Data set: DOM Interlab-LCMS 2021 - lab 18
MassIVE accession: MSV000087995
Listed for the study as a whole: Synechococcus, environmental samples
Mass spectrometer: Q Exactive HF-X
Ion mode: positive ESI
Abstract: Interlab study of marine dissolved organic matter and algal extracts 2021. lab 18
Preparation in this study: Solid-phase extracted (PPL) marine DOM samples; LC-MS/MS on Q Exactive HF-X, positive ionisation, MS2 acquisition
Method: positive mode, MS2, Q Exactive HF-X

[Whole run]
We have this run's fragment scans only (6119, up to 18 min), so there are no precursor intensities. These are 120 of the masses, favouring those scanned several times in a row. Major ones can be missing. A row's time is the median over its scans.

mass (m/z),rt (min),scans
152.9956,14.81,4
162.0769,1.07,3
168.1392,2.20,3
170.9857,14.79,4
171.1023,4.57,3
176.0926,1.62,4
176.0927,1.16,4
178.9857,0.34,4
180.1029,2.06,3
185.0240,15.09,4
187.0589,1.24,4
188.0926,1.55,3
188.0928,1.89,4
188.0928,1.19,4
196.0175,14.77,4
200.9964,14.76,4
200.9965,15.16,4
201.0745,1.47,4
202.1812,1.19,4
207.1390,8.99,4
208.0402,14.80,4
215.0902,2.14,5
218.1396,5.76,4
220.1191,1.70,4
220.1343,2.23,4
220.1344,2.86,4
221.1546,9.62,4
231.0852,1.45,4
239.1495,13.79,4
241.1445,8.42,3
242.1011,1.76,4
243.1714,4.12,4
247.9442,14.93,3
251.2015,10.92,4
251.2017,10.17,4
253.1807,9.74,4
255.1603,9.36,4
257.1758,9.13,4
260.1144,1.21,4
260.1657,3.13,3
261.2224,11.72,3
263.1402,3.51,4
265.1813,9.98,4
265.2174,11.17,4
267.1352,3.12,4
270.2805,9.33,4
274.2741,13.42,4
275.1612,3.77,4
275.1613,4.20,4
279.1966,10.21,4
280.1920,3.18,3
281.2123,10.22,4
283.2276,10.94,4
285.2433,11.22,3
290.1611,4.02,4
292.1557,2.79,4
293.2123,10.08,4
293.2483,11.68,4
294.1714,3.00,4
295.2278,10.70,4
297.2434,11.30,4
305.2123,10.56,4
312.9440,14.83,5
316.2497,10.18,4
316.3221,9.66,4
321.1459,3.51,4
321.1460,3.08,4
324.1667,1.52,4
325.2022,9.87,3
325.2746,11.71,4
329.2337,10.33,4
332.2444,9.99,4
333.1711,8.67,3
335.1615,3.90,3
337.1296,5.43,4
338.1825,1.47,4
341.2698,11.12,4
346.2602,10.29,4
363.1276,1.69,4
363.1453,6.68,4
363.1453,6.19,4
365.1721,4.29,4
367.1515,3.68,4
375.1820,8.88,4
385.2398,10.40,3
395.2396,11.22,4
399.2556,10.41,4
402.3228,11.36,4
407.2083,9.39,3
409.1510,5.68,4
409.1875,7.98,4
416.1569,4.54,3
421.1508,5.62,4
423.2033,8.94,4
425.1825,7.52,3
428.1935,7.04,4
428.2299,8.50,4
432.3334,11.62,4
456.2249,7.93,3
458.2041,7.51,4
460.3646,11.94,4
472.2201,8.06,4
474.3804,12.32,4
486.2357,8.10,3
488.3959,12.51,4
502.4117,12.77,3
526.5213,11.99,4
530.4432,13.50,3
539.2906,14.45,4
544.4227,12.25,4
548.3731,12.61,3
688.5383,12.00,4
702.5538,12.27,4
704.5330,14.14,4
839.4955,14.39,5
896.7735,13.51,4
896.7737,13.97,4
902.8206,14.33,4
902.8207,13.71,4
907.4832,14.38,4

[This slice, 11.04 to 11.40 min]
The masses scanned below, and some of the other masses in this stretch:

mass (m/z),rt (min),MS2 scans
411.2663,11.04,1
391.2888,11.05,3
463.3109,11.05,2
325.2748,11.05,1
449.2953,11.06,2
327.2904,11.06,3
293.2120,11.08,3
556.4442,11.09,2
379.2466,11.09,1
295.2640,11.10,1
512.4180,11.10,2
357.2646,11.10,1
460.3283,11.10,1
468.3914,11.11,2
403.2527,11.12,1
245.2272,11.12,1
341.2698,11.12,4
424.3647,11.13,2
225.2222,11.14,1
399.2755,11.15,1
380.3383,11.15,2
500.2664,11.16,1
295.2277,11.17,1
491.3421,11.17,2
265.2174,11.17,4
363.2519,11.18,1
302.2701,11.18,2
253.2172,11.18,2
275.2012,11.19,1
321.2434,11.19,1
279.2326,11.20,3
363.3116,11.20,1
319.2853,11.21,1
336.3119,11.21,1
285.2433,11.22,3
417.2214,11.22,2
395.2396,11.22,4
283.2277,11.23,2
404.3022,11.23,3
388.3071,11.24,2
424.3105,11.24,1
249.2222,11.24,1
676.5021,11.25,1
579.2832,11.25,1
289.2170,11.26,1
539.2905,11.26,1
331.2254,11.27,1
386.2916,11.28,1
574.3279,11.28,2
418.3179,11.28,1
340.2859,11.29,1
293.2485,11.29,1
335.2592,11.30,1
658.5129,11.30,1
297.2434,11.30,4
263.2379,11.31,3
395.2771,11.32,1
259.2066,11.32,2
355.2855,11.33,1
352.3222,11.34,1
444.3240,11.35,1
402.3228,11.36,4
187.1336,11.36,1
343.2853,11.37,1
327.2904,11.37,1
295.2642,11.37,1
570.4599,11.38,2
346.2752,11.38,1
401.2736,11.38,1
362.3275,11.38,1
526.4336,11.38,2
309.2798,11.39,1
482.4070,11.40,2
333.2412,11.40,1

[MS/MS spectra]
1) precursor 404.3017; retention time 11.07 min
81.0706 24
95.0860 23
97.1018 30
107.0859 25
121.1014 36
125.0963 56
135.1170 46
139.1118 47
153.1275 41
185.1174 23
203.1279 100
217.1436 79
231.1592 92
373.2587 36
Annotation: Likely formula C21H38O6 ([M+NH4]+, ion C21H42NO6+). Likely class: Fatty Acyls.
Peaks: 81.0706 C6H9+ | 95.0860 C7H11+ | 97.1018 C7H13+ | 107.0859 C8H11+ | 121.1014 C9H13+ | 125.0963 C8H13O+ | 135.1170 C10H15+ | 139.1118 C9H15O+ | 153.1275 C10H17O+ | 185.1174 C10H17O3+ | 203.1279 C10H19O4+ | 217.1436 C11H21O4+ | 231.1592 C12H23O4+ | 373.2587 C20H37O6+ (loss of CH5N)

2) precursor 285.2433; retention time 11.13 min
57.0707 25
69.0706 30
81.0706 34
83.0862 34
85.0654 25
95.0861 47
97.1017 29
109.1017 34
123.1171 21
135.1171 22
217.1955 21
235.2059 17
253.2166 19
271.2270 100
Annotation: Level 3: related to the [M+H]+ ion of Methyl 12-hydroxyoctadecanoate, CCCCCCC(O)CCCCCCCCCCC(=O)OC, with -C2H6 (-30.0470 Da). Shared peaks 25, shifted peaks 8. So [M+H]+ of C17H32O3. The link is tentative.
Peaks: 57.0707 C4H9+ | 69.0706 C5H9+ | 81.0706 C6H9+ | 83.0862 C6H11+ | 85.0654 C5H9O+ | 95.0861 C7H11+ | 97.1017 C7H13+ | 109.1017 C8H13+ | 123.1171 C9H15+ | 135.1171 C10H15+ | 217.1955 C16H25+ | 235.2059 C16H27O+

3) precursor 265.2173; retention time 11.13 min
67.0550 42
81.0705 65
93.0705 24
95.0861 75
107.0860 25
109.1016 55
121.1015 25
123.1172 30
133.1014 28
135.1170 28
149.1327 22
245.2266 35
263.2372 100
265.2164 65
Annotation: Ion formula C17H29O2+; adduct and structure open.
Peaks: 67.0550 C5H7+ | 81.0705 C6H9+ | 93.0705 C7H9+ | 95.0861 C7H11+ | 107.0860 C8H11+ | 109.1016 C8H13+ | 121.1015 C9H13+ | 123.1172 C9H15+ | 133.1014 C10H13+ | 135.1170 C10H15+ | 149.1327 C11H17+ | 265.2164 C17H29O2+ (precursor)

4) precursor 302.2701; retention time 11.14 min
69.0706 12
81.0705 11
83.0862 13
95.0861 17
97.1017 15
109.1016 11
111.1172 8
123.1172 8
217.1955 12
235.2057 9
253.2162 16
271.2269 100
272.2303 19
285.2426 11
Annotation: Elutes with scan 2, and together they fit one molecule, C17H32O3, as [M+H]+ there and [M+NH4]+ here. The ion is then C17H36NO3+.
Peaks: 69.0706 C5H9+ | 81.0705 C6H9+ | 83.0862 C6H11+ | 95.0861 C7H11+ | 97.1017 C7H13+ | 109.1016 C8H13+ | 111.1172 C8H15+ | 123.1172 C9H15+ | 217.1955 C16H25+ | 235.2057 C16H27O+ | 253.2162 C16H29O2+ | 271.2269 C16H31O3+ (loss of CH5N) | 285.2426 C17H33O3+ (loss of NH3)

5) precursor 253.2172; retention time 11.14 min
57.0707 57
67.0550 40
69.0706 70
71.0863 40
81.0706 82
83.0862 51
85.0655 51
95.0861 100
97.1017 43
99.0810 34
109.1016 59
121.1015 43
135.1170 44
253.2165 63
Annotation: Ion formula C16H29O2+; adduct and structure open. Likely class: Fatty Acyls.
Peaks: 57.0707 C4H9+ | 67.0550 C5H7+ | 69.0706 C5H9+ | 71.0863 C5H11+ | 81.0706 C6H9+ | 83.0862 C6H11+ | 85.0655 C5H9O+ | 95.0861 C7H11+ | 97.1017 C7H13+ | 99.0810 C6H11O+ | 109.1016 C8H13+ | 121.1015 C9H13+ | 135.1170 C10H15+ | 253.2165 C16H29O2+ (precursor)

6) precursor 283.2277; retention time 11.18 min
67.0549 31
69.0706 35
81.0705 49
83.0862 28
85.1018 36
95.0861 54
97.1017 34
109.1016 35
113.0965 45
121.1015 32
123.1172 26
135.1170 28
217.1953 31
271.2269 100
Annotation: Ion formula C17H31O3+; adduct and structure open.
Peaks: 67.0549 C5H7+ | 69.0706 C5H9+ | 81.0705 C6H9+ | 83.0862 C6H11+ | 85.1018 C6H13+ | 95.0861 C7H11+ | 97.1017 C7H13+ | 109.1016 C8H13+ | 113.0965 C7H13O+ | 121.1015 C9H13+ | 123.1172 C9H15+ | 135.1170 C10H15+ | 217.1953 C16H25+

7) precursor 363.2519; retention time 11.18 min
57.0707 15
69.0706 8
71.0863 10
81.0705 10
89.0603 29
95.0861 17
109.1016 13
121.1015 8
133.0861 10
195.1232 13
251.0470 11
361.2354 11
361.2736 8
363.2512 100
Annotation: Tentative composition C20H36NaO4+.
Peaks: 57.0707 C4H9+ | 69.0706 C5H9+ | 71.0863 C5H11+ | 81.0705 C6H9+ | 95.0861 C7H11+ | 109.1016 C8H13+ | 121.1015 C9H13+ | 363.2512 C20H36NaO4+ (precursor)

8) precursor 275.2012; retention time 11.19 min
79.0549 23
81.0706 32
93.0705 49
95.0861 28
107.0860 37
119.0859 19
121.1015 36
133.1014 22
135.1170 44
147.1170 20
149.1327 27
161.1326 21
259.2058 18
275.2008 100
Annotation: Ion formula C18H27O2+; adduct and structure open. Likely class: Fatty Acyls.
Peaks: 79.0549 C6H7+ | 81.0706 C6H9+ | 93.0705 C7H9+ | 95.0861 C7H11+ | 107.0860 C8H11+ | 119.0859 C9H11+ | 121.1015 C9H13+ | 133.1014 C10H13+ | 135.1170 C10H15+ | 147.1170 C11H15+ | 149.1327 C11H17+ | 161.1326 C12H17+ | 275.2008 C18H27O2+ (precursor)

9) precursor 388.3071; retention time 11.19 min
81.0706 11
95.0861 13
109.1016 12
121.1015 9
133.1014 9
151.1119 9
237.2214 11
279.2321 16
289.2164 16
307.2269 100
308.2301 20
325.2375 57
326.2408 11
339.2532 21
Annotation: Likely formula C21H38O5 ([M+NH4]+, ion C21H42NO5+).
Peaks: 81.0706 C6H9+ | 95.0861 C7H11+ | 109.1016 C8H13+ | 121.1015 C9H13+ | 133.1014 C10H13+ | 151.1119 C10H15O+ | 237.2214 C16H29O+ | 279.2321 C18H31O2+ | 289.2164 C19H29O2+ | 307.2269 C19H31O3+ | 325.2375 C19H33O4+ | 339.2532 C20H35O4+

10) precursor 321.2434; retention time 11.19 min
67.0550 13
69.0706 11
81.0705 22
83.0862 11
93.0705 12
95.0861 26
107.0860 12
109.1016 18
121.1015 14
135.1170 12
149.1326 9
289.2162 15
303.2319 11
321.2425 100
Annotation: Ion formula C20H33O3+; adduct and structure open.
Peaks: 67.0550 C5H7+ | 69.0706 C5H9+ | 81.0705 C6H9+ | 83.0862 C6H11+ | 93.0705 C7H9+ | 95.0861 C7H11+ | 107.0860 C8H11+ | 109.1016 C8H13+ | 121.1015 C9H13+ | 135.1170 C10H15+ | 149.1326 C11H17+ | 289.2162 C19H29O2+ (loss of CH4O) | 303.2319 C20H31O2+ (loss of H2O) | 321.2425 C20H33O3+ (precursor)

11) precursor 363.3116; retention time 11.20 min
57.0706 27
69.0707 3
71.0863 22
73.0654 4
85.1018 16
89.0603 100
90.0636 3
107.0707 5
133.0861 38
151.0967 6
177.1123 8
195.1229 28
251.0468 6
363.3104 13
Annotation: C20H42O5, seen as [M+H]+. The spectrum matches 3,6,9,12-Tetraoxatetracosan-1-ol, CCCCCCCCCCCCOCCOCCOCCOCCO (MSI level 2). Chain, branch and double-bond positions are not determined.
Peaks: 57.0706 C4H9+ | 69.0707 C5H9+ | 71.0863 C5H11+ | 73.0654 C4H9O+ | 85.1018 C6H13+ | 107.0707 C4H11O3+ | 151.0967 C6H15O4+ | 195.1229 C8H19O5+ | 363.3104 C20H43O5+ (precursor)

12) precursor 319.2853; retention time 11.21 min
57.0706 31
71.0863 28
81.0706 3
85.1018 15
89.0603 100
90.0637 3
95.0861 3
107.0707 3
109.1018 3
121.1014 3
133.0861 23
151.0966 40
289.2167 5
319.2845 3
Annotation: Neutral formula C18H38O4 ([M+H]+); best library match Triethylene Glycol Monododecyl Ether, SMILES CCCCCCCCCCCCOCCOCCOCCO. Chain, branch and double-bond positions are not determined.
Peaks: 57.0706 C4H9+ | 71.0863 C5H11+ | 85.1018 C6H13+ | 107.0707 C4H11O3+ | 151.0966 C6H15O4+ | 319.2845 C18H39O4+ (precursor)

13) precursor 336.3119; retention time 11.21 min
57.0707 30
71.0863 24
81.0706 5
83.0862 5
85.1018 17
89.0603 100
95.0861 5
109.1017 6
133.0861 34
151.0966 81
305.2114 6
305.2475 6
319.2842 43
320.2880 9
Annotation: Comes out with scan 12, and the two masses fit one molecule, C18H38O4, as [M+H]+ there and [M+NH4]+ here. [M+NH4]+ of C18H38O4; a weak lead is Triethylene Glycol Monododecyl Ether, CCCCCCCCCCCCOCCOCCOCCO or something close to it. Likely class: Organooxygen compounds.
Peaks: 57.0707 C4H9+ | 71.0863 C5H11+ | 81.0706 C6H9+ | 83.0862 C6H11+ | 85.1018 C6H13+ | 95.0861 C7H11+ | 109.1017 C8H13+ | 151.0966 C6H15O4+ | 319.2842 C18H39O4+ (loss of NH3)

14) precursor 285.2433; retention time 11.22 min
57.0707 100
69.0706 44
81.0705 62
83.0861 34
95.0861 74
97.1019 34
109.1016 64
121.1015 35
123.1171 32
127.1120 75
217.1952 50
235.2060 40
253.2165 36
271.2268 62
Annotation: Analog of Methyl 12-hydroxyoctadecanoate (CCCCCCC(O)CCCCCCCCCCC(=O)OC); mass difference -30.0470, -C2H6. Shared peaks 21, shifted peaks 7. Ion C17H33O3+, neutral C17H32O3. The scaffold is a hypothesis.
Peaks: 57.0707 C4H9+ | 69.0706 C5H9+ | 81.0705 C6H9+ | 83.0861 C6H11+ | 95.0861 C7H11+ | 97.1019 C7H13+ | 109.1016 C8H13+ | 121.1015 C9H13+ | 123.1171 C9H15+ | 217.1952 C16H25+ | 235.2060 C16H27O+

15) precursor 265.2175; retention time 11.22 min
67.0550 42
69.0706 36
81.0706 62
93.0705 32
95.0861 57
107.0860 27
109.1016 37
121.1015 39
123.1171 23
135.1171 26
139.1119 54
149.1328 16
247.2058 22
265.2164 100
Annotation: Ion formula C17H29O2+; adduct and structure open. Likely class: Fatty Acyls.
Peaks: 67.0550 C5H7+ | 69.0706 C5H9+ | 81.0706 C6H9+ | 93.0705 C7H9+ | 95.0861 C7H11+ | 107.0860 C8H11+ | 109.1016 C8H13+ | 121.1015 C9H13+ | 123.1171 C9H15+ | 135.1171 C10H15+ | 139.1119 C9H15O+ | 149.1328 C11H17+ | 247.2058 C17H27O+ (loss of H2O) | 265.2164 C17H29O2+ (precursor)

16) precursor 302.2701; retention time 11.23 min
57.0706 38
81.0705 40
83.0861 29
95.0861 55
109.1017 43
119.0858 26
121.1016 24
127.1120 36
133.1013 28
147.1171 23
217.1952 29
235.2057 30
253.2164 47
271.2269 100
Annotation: Appears at about the same time as scan 2, and together they fit one molecule, C17H32O3, as [M+H]+ there and [M+NH4]+ here. The ion is then C17H36NO3+.
Peaks: 57.0706 C4H9+ | 81.0705 C6H9+ | 83.0861 C6H11+ | 95.0861 C7H11+ | 109.1017 C8H13+ | 119.0858 C9H11+ | 121.1016 C9H13+ | 127.1120 C8H15O+ | 133.1013 C10H13+ | 147.1171 C11H15+ | 217.1952 C16H25+ | 235.2057 C16H27O+ | 253.2164 C16H29O2+ | 271.2269 C16H31O3+ (loss of CH5N)

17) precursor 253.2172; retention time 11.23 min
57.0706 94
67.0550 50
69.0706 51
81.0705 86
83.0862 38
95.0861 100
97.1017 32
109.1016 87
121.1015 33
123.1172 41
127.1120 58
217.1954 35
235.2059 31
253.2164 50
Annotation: Level 3: related to the [M+H-2H2O]+ ion of 8-hydroxy-8-(3-octyloxiran-2-yl)octanoic acid, CCCCCCCCC1OC1C(O)CCCCCCC(=O)O, with -C2H2 (-26.0157 Da). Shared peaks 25, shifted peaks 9. Ion formula C16H29O2+. Treat the relationship as a lead only.
Peaks: 57.0706 C4H9+ | 67.0550 C5H7+ | 69.0706 C5H9+ | 81.0705 C6H9+ | 83.0862 C6H11+ | 95.0861 C7H11+ | 97.1017 C7H13+ | 109.1016 C8H13+ | 121.1015 C9H13+ | 123.1172 C9H15+ | 217.1954 C16H25+ (loss of 2 H2O) | 235.2059 C16H27O+ (loss of H2O) | 253.2164 C16H29O2+ (precursor)

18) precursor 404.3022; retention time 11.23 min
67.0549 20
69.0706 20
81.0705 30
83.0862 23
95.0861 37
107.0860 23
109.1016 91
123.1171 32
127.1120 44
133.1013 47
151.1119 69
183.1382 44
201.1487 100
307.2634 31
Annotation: Likely formula C21H38O6 ([M+NH4]+, ion C21H42NO6+).
Peaks: 67.0549 C5H7+ | 69.0706 C5H9+ | 81.0705 C6H9+ | 83.0862 C6H11+ | 95.0861 C7H11+ | 107.0860 C8H11+ | 109.1016 C8H13+ | 123.1171 C9H15+ | 127.1120 C8H15O+ | 133.1013 C10H13+ | 151.1119 C10H15O+ | 183.1382 C11H19O2+ | 201.1487 C11H21O3+ | 307.2634 C20H35O2+

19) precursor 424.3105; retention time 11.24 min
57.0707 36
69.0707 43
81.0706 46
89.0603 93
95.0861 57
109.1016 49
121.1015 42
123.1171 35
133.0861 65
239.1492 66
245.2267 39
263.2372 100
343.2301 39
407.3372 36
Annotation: By mass alone: 123.1171 C9H15+, 121.1015 C9H13+, 109.1016 C8H13+, 95.0861 C7H11+, 89.0603 C4H9O2+, 81.0706 C6H9+, 69.0707 C5H9+, 57.0707 C4H9+. No formula scored well. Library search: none.

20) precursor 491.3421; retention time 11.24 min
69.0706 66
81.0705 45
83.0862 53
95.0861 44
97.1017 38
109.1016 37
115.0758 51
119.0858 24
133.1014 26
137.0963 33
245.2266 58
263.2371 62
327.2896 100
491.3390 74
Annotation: Tentative composition C26H51O6S+.
Peaks: 69.0706 C5H9+ | 81.0705 C6H9+ | 83.0862 C6H11+ | 95.0861 C7H11+ | 97.1017 C7H13+ | 109.1016 C8H13+ | 115.0758 C6H11O2+ | 119.0858 C9H11+ | 133.1014 C10H13+ | 137.0963 C9H13O+ | 245.2266 C18H29+ | 263.2371 C18H31O+ | 327.2896 C20H39O3+ | 491.3390 C26H51O6S+ (precursor)

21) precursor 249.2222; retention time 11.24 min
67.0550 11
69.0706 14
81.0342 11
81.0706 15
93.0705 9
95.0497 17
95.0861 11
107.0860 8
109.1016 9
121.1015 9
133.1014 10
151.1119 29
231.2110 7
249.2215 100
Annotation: Ion formula C17H29O+; adduct and structure open.
Peaks: 67.0550 C5H7+ | 69.0706 C5H9+ | 81.0342 C5H5O+ | 81.0706 C6H9+ | 93.0705 C7H9+ | 95.0497 C6H7O+ | 95.0861 C7H11+ | 107.0860 C8H11+ | 109.1016 C8H13+ | 121.1015 C9H13+ | 133.1014 C10H13+ | 151.1119 C10H15O+ (loss of C7H14) | 231.2110 C17H27+ (loss of H2O) | 249.2215 C17H29O+ (precursor)

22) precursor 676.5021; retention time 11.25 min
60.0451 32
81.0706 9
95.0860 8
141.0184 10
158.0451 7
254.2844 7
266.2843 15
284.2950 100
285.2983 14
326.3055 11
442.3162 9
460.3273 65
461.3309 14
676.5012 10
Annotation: Likely formula C36H69NO10 ([M+H]+, ion C36H70NO10+).
Peaks: 60.0451 C2H6NO+ | 81.0706 C6H9+ | 95.0860 C7H11+ | 141.0184 C6H5O4+ | 158.0451 C6H8NO4+ | 254.2844 C17H36N+ | 266.2843 C18H36N+ | 284.2950 C18H38NO+ | 326.3055 C20H40NO2+ | 442.3162 C24H44NO6+ | 460.3273 C24H46NO7+ | 676.5012 C36H70NO10+ (precursor)

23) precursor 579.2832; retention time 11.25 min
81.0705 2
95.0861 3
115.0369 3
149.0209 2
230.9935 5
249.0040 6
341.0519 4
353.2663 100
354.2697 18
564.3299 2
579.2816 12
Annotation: Probably SQMG 16:0, C25H48O11S, as [M+Na]+.
Peaks: 341.0519 C9H18NaO10S+ | 353.2663 C19H38NaO4+ | 579.2816 C25H48NaO11S+ (precursor)

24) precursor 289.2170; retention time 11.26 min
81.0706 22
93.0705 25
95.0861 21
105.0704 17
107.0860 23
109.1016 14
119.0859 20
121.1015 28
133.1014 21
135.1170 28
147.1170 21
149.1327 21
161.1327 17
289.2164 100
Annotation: Ion formula C19H29O2+; adduct and structure open.
Peaks: 81.0706 C6H9+ | 93.0705 C7H9+ | 95.0861 C7H11+ | 105.0704 C8H9+ | 107.0860 C8H11+ | 109.1016 C8H13+ | 119.0859 C9H11+ | 121.1015 C9H13+ | 133.1014 C10H13+ | 135.1170 C10H15+ | 147.1170 C11H15+ | 149.1327 C11H17+ | 161.1327 C12H17+ | 289.2164 C19H29O2+ (precursor)

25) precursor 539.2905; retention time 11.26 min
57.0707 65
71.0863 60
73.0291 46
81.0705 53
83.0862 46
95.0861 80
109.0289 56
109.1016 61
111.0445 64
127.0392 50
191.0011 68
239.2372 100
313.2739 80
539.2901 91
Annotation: Tentative composition C25H47O10S+.
Peaks: 57.0707 C4H9+ | 71.0863 C5H11+ | 73.0291 C3H5O2+ | 81.0705 C6H9+ | 83.0862 C6H11+ | 95.0861 C7H11+ | 109.0289 C6H5O2+ | 109.1016 C8H13+ | 111.0445 C6H7O2+ | 127.0392 C6H7O3+ | 191.0011 C6H7O5S+ | 239.2372 C16H31O+ | 313.2739 C19H37O3+ | 539.2901 C25H47O10S+ (precursor)

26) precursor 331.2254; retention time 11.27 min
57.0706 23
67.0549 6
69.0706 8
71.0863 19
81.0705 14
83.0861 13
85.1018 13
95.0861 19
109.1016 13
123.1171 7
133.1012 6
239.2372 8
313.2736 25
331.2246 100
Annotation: Tentative composition C19H32NaO3+.
Peaks: 57.0706 C4H9+ | 67.0549 C5H7+ | 69.0706 C5H9+ | 71.0863 C5H11+ | 81.0705 C6H9+ | 83.0861 C6H11+ | 85.1018 C6H13+ | 95.0861 C7H11+ | 109.1016 C8H13+ | 123.1171 C9H15+ | 133.1012 C10H13+ | 239.2372 C16H31O+ (loss of C3HNaO2) | 331.2246 C19H32NaO3+ (precursor)

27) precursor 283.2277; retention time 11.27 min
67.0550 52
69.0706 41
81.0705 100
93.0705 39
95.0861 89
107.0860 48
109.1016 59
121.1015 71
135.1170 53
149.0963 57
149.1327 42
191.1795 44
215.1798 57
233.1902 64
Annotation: Ion formula C17H31O3+; adduct and structure open.
Peaks: 67.0550 C5H7+ | 69.0706 C5H9+ | 81.0705 C6H9+ | 93.0705 C7H9+ | 95.0861 C7H11+ | 107.0860 C8H11+ | 109.1016 C8H13+ | 121.1015 C9H13+ | 135.1170 C10H15+ | 149.0963 C10H13O+ | 149.1327 C11H17+ | 191.1795 C14H23+ (loss of C3H8O3) | 215.1798 C16H23+ | 233.1902 C16H25O+

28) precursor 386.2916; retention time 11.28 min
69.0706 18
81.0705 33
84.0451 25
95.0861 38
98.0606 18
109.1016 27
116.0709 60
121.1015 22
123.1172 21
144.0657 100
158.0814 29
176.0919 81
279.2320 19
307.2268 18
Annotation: Likely formula C21H39NO5 ([M+H]+, ion C21H40NO5+). Likely class: Carboxylic acids and derivatives.
Peaks: 69.0706 C5H9+ | 81.0705 C6H9+ | 84.0451 C4H6NO+ | 95.0861 C7H11+ | 98.0606 C5H8NO+ | 109.1016 C8H13+ | 116.0709 C5H10NO2+ | 121.1015 C9H13+ | 123.1172 C9H15+ | 144.0657 C6H10NO3+ | 158.0814 C7H12NO3+ | 176.0919 C7H14NO4+ | 279.2320 C18H31O2+ | 307.2268 C19H31O3+
Chance of each structure for C21H39NO5 [M+H]+: dimethyl 2-(tetradecanoylamino)pentanedioate, CCCCCCCCCCCCCC(=O)NC(CCC(=O)OC)C(=O)OC 21% | not listed 79%

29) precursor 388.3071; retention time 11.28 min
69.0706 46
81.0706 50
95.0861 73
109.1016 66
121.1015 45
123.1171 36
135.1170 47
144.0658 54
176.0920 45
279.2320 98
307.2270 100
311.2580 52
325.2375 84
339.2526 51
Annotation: Ion formula C21H42NO5+; adduct and structure open.
Peaks: 69.0706 C5H9+ | 81.0706 C6H9+ | 95.0861 C7H11+ | 109.1016 C8H13+ | 121.1015 C9H13+ | 123.1171 C9H15+ | 135.1170 C10H15+ | 176.0920 C7H14NO4+ | 279.2320 C18H31O2+ | 307.2270 C19H31O3+ | 311.2580 C19H35O3+ (loss of C2H7NO2) | 325.2375 C19H33O4+ | 339.2526 C20H35O4+

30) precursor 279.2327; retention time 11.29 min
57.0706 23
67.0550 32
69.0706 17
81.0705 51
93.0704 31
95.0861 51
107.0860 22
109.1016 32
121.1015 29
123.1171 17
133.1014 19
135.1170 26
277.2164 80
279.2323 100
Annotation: Ion formula C18H31O2+; adduct and structure open. Likely class: Fatty Acyls.
Peaks: 57.0706 C4H9+ | 67.0550 C5H7+ | 69.0706 C5H9+ | 81.0705 C6H9+ | 93.0704 C7H9+ | 95.0861 C7H11+ | 107.0860 C8H11+ | 109.1016 C8H13+ | 121.1015 C9H13+ | 123.1171 C9H15+ | 133.1014 C10H13+ | 135.1170 C10H15+ | 279.2323 C18H31O2+ (precursor)

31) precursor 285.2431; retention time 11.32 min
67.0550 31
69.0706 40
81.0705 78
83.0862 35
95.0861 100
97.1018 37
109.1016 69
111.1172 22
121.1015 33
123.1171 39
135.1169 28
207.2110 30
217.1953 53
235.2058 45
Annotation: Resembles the [M+H]+ spectrum of Methyl 12-hydroxyoctadecanoate (CCCCCCC(O)CCCCCCCCCCC(=O)OC, m/z 315.2894); the precursor differs by -C2H6. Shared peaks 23, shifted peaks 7. Formula C17H32O3, [M+H]+. Treat the relationship as a lead only.
Peaks: 67.0550 C5H7+ | 69.0706 C5H9+ | 81.0705 C6H9+ | 83.0862 C6H11+ | 95.0861 C7H11+ | 97.1018 C7H13+ | 109.1016 C8H13+ | 111.1172 C8H15+ | 121.1015 C9H13+ | 123.1171 C9H15+ | 135.1169 C10H15+ | 217.1953 C16H25+ | 235.2058 C16H27O+

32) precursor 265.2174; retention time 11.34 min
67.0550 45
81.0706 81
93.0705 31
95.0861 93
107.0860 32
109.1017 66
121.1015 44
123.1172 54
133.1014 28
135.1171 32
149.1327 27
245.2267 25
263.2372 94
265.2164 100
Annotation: Ion formula C17H29O2+; adduct and structure open.
Peaks: 67.0550 C5H7+ | 81.0706 C6H9+ | 93.0705 C7H9+ | 95.0861 C7H11+ | 107.0860 C8H11+ | 109.1017 C8H13+ | 121.1015 C9H13+ | 123.1172 C9H15+ | 133.1014 C10H13+ | 135.1171 C10H15+ | 149.1327 C11H17+ | 265.2164 C17H29O2+ (precursor)

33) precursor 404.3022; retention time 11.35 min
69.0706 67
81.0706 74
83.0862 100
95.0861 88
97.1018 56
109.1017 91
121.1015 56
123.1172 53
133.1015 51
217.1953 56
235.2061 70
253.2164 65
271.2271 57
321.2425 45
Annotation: Likely formula C21H38O6 ([M+NH4]+, ion C21H42NO6+).
Peaks: 69.0706 C5H9+ | 81.0706 C6H9+ | 83.0862 C6H11+ | 95.0861 C7H11+ | 97.1018 C7H13+ | 109.1017 C8H13+ | 121.1015 C9H13+ | 123.1172 C9H15+ | 133.1015 C10H13+ | 217.1953 C16H25+ | 253.2164 C16H29O2+ | 271.2271 C16H31O3+ | 321.2425 C20H33O3+

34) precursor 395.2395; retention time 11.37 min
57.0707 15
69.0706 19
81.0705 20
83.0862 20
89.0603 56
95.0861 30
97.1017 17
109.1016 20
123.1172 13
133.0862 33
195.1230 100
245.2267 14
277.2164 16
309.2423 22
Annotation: By mass alone: 123.1172 C9H15+, 109.1016 C8H13+, 97.1017 C7H13+, 95.0861 C7H11+, 89.0603 C4H9O2+, 83.0862 C6H11+, 81.0705 C6H9+, 69.0706 C5H9+, 57.0707 C4H9+. No formula scored well. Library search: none.

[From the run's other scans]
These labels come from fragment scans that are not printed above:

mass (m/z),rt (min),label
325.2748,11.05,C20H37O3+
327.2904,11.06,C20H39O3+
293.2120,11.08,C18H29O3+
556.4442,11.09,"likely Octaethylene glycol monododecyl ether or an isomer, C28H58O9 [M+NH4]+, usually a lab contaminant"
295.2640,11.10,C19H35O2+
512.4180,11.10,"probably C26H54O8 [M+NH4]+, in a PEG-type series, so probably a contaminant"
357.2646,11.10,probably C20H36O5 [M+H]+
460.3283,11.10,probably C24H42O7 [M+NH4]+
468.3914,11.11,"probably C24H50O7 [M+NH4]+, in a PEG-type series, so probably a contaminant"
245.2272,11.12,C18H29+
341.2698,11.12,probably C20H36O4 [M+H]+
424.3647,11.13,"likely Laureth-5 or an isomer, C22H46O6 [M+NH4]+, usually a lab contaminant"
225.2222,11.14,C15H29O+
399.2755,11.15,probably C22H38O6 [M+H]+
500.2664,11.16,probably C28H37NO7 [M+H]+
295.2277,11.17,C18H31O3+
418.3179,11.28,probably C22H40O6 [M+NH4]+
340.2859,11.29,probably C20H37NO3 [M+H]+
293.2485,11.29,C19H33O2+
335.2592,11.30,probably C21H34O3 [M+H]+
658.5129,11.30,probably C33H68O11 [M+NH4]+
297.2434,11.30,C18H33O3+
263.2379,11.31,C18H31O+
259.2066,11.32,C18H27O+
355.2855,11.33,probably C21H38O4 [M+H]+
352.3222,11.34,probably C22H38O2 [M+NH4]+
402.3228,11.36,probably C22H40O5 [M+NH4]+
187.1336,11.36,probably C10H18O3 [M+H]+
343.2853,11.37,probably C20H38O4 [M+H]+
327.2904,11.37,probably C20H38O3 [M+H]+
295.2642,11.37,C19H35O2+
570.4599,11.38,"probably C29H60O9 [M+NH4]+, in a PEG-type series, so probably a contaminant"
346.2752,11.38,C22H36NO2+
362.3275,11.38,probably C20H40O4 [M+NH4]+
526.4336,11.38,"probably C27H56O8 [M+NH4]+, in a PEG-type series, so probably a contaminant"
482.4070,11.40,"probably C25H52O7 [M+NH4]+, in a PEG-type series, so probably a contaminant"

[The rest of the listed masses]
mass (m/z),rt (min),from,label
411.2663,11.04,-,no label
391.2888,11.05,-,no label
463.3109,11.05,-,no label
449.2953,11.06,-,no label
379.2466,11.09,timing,probably [M+Na]+ of the molecule that gives 357.2646 (C20H36O5)
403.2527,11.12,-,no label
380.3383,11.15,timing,"probably [M+NH4]+ of the molecule that gives 363.3116 (putatively 3,6,9,12-Tetraoxatetracosan-1-ol or an isomer), usually a lab contaminant"
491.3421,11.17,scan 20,tentatively C26H51O6S+
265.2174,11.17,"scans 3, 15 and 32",C17H29O2+
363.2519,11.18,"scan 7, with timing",probably [M+Na]+ of the molecule that gives 341.2698 (C20H36O4)
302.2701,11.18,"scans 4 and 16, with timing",probably [M+NH4]+ of the molecule that gives 285.2433 (C17H32O3)
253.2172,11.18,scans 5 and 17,C16H29O2+
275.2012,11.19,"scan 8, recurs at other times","C18H27O2+ (perhaps background, or a peak's tail)"
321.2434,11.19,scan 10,C20H33O3+
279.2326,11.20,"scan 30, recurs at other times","C18H31O2+ (perhaps background, or a peak's tail)"
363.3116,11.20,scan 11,"putatively 3,6,9,12-Tetraoxatetracosan-1-ol or an isomer, C20H42O5 [M+H]+, usually a lab contaminant"
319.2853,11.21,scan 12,"putatively Triethylene Glycol Monododecyl Ether or an isomer, C18H38O4 [M+H]+, usually a lab contaminant"
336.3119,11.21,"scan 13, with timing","probably [M+NH4]+ of the molecule that gives 319.2853 (putatively Triethylene Glycol Monododecyl Ether or an isomer), usually a lab contaminant"
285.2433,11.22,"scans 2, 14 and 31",probably C17H32O3 [M+H]+
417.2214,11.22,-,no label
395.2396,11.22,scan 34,no label
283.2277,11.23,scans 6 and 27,C17H31O3+
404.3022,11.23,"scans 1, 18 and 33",probably C21H38O6 [M+NH4]+
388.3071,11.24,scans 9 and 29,probably C21H38O5 [M+NH4]+
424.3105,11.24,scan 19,no label
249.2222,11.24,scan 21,C17H29O+
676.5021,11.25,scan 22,probably C36H69NO10 [M+H]+
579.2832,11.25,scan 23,"likely SQMG 16:0, C25H48O11S [M+Na]+"
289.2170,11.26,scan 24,C19H29O2+
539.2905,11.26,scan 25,tentatively C25H47O10S+
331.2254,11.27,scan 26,tentatively C19H32NaO3+
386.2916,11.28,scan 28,probably C21H39NO5 [M+H]+
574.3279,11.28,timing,probably [M+NH4]+ of the molecule that gives 579.2832 (likely SQMG 16:0)
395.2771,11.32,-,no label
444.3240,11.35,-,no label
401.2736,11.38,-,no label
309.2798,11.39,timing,probably [M+H-H2O]+ of the molecule that gives 327.2904 (C20H38O3)
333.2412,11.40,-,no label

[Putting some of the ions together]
- At 11.10 min, 2 masses probably come from one molecule, C20H36O5: 357.2646 [M+H]+ and 379.2466 [M+Na]+.
- At 11.12 min, 2 masses probably come from one molecule, C20H36O4: 341.2698 [M+H]+ and 363.2519 [M+Na]+.
- At 11.20 min, 2 masses probably come from one molecule, putatively 3,6,9,12-Tetraoxatetracosan-1-ol or an isomer (C20H42O5), usually a lab contaminant: 363.3116 [M+H]+ and 380.3383 [M+NH4]+.
- At 11.21 min, 2 masses probably come from one molecule, putatively Triethylene Glycol Monododecyl Ether or an isomer (C18H38O4), usually a lab contaminant: 319.2853 [M+H]+ and 336.3119 [M+NH4]+.
- At 11.22 min, 2 masses probably come from one molecule, C17H32O3: 285.2433 [M+H]+ and 302.2701 [M+NH4]+.
- At 11.25 min, 2 masses probably come from one molecule, likely SQMG 16:0 (C25H48O11S): 579.2832 [M+Na]+ and 574.3279 [M+NH4]+.
- At 11.37 min, 2 masses probably come from one molecule, C20H38O3: 327.2904 [M+H]+ and 309.2798 [M+H-H2O]+.